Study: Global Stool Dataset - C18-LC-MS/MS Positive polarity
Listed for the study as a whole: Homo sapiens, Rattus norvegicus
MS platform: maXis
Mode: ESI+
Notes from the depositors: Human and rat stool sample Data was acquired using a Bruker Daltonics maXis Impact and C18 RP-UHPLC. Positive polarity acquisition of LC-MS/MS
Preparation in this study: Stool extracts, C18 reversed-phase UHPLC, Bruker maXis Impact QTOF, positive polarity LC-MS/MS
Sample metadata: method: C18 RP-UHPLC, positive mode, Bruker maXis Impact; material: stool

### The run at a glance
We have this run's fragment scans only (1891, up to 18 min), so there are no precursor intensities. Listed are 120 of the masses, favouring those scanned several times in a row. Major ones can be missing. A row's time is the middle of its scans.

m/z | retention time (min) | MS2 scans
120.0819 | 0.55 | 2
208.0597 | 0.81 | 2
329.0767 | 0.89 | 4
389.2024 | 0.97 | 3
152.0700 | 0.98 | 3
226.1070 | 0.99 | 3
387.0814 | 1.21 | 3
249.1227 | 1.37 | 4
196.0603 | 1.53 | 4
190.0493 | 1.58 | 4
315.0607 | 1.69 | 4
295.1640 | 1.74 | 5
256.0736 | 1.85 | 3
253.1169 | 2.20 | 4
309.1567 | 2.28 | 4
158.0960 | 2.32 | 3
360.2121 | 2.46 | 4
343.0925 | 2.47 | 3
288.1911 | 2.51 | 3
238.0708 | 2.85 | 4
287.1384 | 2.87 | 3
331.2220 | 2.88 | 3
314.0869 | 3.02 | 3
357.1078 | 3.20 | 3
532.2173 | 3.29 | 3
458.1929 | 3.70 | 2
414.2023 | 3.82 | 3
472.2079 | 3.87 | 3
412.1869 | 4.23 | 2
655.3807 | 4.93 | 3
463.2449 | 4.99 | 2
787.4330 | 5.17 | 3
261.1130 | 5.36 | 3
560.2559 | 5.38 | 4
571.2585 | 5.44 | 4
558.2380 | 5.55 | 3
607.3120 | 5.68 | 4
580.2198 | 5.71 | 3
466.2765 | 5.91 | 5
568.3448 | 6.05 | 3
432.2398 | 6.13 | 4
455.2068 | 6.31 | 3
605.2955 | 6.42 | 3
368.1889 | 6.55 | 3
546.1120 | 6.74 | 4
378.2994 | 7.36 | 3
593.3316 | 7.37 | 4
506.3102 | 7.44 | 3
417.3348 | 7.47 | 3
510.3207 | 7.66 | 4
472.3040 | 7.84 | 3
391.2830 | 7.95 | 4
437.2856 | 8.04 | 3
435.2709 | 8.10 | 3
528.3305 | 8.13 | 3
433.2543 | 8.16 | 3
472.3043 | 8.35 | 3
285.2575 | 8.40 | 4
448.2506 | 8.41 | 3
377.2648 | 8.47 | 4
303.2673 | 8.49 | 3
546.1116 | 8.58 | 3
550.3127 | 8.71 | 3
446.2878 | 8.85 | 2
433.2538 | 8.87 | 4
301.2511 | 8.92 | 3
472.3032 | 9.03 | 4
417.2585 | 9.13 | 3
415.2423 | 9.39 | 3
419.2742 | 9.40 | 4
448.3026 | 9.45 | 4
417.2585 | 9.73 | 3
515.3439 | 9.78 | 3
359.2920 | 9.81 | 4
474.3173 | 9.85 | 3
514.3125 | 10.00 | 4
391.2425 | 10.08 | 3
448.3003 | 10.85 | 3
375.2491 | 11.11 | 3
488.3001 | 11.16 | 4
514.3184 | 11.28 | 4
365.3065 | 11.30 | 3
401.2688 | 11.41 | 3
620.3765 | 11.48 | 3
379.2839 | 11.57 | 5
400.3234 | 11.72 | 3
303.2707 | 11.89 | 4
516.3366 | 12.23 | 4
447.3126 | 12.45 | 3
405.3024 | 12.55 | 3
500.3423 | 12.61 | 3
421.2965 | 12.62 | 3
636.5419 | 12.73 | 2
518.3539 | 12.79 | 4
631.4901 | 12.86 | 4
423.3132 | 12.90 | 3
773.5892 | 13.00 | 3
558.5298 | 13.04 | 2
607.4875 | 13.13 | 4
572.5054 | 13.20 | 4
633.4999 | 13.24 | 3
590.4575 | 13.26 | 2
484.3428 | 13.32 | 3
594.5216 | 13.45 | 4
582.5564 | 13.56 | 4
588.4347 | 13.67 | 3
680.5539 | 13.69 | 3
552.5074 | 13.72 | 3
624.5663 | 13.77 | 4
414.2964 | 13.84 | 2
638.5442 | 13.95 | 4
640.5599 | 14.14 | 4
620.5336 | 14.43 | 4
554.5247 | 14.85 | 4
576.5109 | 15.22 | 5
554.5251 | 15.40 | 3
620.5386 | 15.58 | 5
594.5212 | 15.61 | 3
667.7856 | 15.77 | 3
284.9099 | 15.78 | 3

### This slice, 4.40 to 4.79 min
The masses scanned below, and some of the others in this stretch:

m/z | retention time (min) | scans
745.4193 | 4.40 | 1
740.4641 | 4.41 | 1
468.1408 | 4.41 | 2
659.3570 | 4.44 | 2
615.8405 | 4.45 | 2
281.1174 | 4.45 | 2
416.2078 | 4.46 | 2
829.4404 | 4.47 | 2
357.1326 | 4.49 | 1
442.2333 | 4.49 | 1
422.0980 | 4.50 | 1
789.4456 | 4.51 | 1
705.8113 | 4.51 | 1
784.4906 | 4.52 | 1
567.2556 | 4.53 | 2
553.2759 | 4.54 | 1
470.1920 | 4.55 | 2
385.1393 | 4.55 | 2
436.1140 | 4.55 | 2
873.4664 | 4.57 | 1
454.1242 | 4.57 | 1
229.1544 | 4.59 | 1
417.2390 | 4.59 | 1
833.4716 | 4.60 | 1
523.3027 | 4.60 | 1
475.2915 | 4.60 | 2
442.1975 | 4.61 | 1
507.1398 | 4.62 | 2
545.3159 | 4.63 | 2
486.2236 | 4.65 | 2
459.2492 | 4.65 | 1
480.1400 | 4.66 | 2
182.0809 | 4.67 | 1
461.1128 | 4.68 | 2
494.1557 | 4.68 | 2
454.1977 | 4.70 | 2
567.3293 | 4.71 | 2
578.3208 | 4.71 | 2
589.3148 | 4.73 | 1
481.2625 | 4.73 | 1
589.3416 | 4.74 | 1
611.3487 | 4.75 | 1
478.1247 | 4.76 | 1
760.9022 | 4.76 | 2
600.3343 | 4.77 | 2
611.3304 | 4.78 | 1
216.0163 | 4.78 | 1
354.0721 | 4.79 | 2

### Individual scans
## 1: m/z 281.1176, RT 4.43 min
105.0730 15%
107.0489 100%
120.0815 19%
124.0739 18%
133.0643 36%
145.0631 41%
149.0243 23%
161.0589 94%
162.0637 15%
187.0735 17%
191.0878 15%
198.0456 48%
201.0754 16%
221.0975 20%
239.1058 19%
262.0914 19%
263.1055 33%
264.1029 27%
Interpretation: Losses from the precursor: H2O to 263.1055, C2H2O to 239.1058, C2H4O2 to 221.0975. No formula scored well. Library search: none.

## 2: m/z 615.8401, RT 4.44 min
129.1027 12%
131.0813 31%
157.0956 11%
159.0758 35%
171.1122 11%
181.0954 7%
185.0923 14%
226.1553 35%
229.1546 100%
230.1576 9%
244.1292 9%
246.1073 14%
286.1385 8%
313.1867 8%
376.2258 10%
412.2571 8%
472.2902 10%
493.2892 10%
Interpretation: Fragments with one fitting formula: 129.1027 C6H13N2O+. No formula scored well. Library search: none.

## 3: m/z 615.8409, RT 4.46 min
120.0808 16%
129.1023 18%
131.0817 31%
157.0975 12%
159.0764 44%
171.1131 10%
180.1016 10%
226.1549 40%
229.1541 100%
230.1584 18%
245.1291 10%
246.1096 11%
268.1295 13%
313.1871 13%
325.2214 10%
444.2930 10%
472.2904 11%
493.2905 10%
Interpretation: Fragments with one fitting formula: 129.1023 C6H13N2O+, 120.0808 C8H10N+. Commonly read as 120.0808 (phenylalanine immonium), though other structures fit. No formula scored well. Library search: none.

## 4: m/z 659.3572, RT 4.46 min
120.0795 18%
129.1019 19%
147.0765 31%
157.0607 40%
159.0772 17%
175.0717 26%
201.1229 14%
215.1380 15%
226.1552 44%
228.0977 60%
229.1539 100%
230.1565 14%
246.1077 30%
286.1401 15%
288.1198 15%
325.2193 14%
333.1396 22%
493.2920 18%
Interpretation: Fragments with one fitting formula: 120.0795 C8H10N+. Commonly read as 120.0795 (phenylalanine immonium), though other structures fit. No formula scored well. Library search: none.

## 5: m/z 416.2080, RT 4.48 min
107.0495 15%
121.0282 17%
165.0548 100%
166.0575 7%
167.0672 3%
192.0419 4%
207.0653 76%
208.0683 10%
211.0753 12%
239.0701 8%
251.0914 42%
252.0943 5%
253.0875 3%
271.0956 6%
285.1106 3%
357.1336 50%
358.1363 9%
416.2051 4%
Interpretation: Losses from the precursor: C3H9N to 357.1336. Best ion formula, uncertain: C23H30NO6+. (p = 0.55)

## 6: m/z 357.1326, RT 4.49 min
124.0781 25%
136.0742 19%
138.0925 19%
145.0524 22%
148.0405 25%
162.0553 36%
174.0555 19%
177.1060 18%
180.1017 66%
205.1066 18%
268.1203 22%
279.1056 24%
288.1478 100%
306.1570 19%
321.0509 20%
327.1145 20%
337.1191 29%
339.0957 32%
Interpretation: No formula scored well. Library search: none.

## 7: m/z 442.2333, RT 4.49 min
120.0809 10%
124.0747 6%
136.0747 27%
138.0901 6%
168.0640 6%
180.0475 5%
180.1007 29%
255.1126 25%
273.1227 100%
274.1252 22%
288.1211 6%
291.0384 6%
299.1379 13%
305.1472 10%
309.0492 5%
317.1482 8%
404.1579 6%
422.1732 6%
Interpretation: C24H32N3O5+; most likely C24H31N3O5 as [M+H]+. No structure assigned. (p = 0.80)

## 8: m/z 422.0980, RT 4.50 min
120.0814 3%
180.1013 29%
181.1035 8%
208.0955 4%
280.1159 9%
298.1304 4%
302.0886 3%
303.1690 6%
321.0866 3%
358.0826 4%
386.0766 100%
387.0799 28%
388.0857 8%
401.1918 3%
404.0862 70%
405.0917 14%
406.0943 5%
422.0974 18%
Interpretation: Losses from the precursor: H2O to 404.0862, 2 H2O to 386.0766. Best ion formula, uncertain: C21H16N3O7+. (p = 0.66)

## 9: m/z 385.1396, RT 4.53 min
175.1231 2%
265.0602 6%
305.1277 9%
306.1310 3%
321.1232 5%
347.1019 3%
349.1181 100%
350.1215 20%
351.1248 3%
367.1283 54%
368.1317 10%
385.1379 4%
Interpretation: Losses from the precursor: H2O to 367.1283, 2 H2O to 349.1181. No formula scored well. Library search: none.

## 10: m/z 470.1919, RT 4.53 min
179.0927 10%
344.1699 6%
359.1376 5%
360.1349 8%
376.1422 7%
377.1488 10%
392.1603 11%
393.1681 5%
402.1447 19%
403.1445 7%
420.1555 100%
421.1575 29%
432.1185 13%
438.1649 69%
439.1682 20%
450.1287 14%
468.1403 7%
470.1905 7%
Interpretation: Reads as metal adduct ion. (p = 0.52)

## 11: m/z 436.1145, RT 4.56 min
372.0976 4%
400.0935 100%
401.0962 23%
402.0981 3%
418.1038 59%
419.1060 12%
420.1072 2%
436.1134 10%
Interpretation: Level 4: C20H15FN7O4+.

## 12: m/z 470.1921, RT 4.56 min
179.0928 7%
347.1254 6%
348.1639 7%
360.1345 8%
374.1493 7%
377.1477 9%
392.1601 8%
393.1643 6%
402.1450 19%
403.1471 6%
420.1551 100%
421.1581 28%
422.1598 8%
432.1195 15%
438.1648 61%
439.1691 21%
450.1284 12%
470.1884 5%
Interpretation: Reads as metal adduct ion. (p = 0.52)

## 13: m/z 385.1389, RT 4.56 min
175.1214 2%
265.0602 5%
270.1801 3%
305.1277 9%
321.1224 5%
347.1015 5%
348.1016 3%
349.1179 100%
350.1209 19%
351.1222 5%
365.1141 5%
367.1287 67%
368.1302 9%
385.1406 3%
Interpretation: Losses from the precursor: H2O to 367.1287, 2 H2O to 349.1179. No formula scored well. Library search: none.

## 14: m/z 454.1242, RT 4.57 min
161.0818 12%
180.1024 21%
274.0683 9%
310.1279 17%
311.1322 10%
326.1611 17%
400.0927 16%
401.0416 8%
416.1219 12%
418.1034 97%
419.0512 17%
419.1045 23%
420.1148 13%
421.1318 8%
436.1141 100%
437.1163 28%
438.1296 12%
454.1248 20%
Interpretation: Losses from the precursor: H2O to 436.1141, 2 H2O to 418.1034, 3 H2O to 400.0927. No formula scored well. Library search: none.

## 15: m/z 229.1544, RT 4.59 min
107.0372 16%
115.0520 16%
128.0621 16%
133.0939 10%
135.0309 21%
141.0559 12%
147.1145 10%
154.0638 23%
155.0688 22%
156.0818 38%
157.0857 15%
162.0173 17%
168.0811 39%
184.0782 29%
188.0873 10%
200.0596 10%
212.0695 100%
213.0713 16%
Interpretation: No formula scored well. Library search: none.

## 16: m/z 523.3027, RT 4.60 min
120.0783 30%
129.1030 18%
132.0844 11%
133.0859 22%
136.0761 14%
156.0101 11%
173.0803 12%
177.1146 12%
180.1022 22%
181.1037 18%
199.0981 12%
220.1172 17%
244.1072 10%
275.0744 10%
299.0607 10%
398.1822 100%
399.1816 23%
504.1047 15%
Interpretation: Fragments with one fitting formula: 136.0761 C8H10NO+, 133.0859 C6H13O3+. Commonly read as 133.0859 (polyethylene glycol unit), though other structures fit. No formula scored well. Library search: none.

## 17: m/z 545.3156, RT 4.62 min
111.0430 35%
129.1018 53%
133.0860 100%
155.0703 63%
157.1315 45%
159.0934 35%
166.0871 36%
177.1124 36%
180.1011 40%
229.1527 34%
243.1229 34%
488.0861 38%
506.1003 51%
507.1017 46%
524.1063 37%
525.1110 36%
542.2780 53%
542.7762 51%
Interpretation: Fragments with one fitting formula: 155.0703 C8H11O3+, 133.0860 C6H13O3+. Commonly read as 133.0860 (polyethylene glycol unit), though other structures fit. No formula scored well. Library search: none.

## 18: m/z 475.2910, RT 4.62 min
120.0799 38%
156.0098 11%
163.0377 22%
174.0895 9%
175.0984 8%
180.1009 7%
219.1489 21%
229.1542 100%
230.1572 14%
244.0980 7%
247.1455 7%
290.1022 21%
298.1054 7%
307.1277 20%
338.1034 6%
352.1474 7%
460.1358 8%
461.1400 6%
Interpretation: Best ion formula, uncertain: C25H39N4O5+. (p = 0.51)

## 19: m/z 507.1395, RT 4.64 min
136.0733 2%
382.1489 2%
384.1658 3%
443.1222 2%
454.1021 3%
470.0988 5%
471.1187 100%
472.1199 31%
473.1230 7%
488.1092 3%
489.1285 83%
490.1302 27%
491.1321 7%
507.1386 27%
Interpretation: Losses from the precursor: H2O to 489.1285, 2 H2O to 471.1187. No formula scored well. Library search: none.

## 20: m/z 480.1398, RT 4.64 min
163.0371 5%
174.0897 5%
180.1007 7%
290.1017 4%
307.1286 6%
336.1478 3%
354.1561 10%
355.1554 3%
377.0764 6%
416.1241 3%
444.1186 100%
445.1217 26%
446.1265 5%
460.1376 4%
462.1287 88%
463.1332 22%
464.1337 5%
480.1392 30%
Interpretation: Losses from the precursor: H2O to 462.1287, 2 H2O to 444.1186. Ranked ion formulas (unconfirmed): C24H22N3O8+, score 0.14. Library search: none.

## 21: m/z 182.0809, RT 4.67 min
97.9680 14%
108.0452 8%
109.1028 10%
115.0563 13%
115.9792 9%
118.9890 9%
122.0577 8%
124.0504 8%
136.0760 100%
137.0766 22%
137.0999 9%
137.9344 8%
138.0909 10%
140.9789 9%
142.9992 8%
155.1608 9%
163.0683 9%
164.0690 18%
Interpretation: C9H12NO3+; most likely C9H11NO3 as [M+H]+. No structure assigned. (p = 0.97)

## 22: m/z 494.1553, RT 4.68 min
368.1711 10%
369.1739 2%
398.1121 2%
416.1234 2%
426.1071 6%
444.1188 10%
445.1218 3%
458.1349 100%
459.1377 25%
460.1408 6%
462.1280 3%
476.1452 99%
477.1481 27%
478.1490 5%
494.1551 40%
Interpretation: Losses from the precursor: H2O to 476.1452, 2 H2O to 458.1349. Ranked ion formulas (unconfirmed): C25H24N3O8+, score 0.13. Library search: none.

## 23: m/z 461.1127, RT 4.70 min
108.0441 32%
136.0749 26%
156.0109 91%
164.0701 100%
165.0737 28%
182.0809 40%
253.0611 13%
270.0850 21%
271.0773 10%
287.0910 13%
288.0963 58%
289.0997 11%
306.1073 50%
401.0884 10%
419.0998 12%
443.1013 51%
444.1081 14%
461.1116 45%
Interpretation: Level 4: C15H16F3N8O6+.

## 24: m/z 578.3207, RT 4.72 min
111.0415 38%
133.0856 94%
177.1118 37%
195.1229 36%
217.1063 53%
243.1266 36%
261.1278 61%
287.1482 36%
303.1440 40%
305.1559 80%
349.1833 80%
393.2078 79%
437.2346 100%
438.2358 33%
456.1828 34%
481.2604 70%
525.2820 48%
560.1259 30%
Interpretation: No formula scored well. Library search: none.

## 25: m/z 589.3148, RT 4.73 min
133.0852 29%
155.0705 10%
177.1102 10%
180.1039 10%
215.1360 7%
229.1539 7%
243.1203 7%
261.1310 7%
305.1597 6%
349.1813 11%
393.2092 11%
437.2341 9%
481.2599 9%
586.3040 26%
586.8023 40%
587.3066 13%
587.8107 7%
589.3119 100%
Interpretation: Fragments with one fitting formula: 155.0705 C8H11O3+. No formula scored well. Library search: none.

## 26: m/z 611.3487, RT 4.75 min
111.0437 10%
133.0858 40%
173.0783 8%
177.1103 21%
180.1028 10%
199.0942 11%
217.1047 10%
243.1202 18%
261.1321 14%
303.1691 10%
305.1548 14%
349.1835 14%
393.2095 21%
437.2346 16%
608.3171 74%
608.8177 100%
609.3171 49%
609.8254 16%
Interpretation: Fragments with one fitting formula: 133.0858 C6H13O3+. Commonly read as 133.0858 (polyethylene glycol unit), though other structures fit. No formula scored well. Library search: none.

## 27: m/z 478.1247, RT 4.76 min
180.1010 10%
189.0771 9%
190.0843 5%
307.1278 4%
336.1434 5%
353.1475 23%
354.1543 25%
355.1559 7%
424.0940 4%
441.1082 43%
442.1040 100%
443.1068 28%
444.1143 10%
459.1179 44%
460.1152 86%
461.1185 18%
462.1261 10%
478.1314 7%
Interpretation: Losses from the precursor: H2O to 460.1152, 2 H2O to 442.1040. No formula scored well. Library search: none.

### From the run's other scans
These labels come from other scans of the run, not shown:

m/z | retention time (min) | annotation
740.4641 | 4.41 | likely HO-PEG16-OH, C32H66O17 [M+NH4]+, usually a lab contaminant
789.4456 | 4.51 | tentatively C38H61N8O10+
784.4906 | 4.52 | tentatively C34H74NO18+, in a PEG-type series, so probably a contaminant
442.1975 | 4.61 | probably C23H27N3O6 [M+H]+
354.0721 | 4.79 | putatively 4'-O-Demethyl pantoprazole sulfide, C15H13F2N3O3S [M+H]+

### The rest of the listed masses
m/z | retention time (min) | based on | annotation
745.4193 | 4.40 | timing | probably [M+Na]+ of the molecule that gives 740.4641 (likely HO-PEG16-OH), usually a lab contaminant
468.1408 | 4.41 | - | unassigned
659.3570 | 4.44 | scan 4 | unassigned
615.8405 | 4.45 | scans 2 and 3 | unassigned
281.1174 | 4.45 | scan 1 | unassigned
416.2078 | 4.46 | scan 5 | tentatively C23H30NO6+
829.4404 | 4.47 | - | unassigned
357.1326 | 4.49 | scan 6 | unassigned
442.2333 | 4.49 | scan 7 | probably C24H31N3O5 [M+H]+
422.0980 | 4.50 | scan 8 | tentatively C21H16N3O7+
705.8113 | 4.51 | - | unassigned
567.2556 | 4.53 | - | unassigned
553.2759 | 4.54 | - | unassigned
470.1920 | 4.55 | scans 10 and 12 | probably a metal adduct ion
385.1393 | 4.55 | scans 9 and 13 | unassigned
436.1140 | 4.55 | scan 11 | C20H15FN7O4+
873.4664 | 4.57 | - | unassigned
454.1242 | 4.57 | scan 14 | unassigned
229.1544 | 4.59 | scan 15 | unassigned
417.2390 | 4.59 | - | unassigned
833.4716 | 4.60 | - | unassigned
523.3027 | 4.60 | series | probably an ethoxylated polymer, in a series with steps of C2H4O
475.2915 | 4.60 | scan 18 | tentatively C25H39N4O5+
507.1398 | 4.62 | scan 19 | unassigned
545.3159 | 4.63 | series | probably an ethoxylated polymer, in a series with steps of C2H4O
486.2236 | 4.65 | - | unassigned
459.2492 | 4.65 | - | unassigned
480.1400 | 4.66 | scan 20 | unassigned
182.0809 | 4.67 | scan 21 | probably C9H11NO3 [M+H]+
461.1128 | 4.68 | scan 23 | C15H16F3N8O6+
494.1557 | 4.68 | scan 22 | unassigned
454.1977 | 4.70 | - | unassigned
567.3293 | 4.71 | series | probably an ethoxylated polymer, in a series with steps of C2H4O
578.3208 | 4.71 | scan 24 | unassigned
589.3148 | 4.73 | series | probably an ethoxylated polymer, in a series with steps of C2H4O
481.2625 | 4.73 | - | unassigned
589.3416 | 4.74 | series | probably an ethoxylated polymer, in a series with steps of C2H4O
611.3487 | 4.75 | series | probably an ethoxylated polymer, in a series with steps of C2H4O
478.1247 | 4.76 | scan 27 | unassigned
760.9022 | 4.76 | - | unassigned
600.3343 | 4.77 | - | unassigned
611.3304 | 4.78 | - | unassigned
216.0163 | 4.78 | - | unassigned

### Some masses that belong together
- At 4.41 min, 2 masses probably come from one molecule, likely HO-PEG16-OH (C32H66O17), usually a lab contaminant: 740.4641 [M+NH4]+ and 745.4193 [M+Na]+.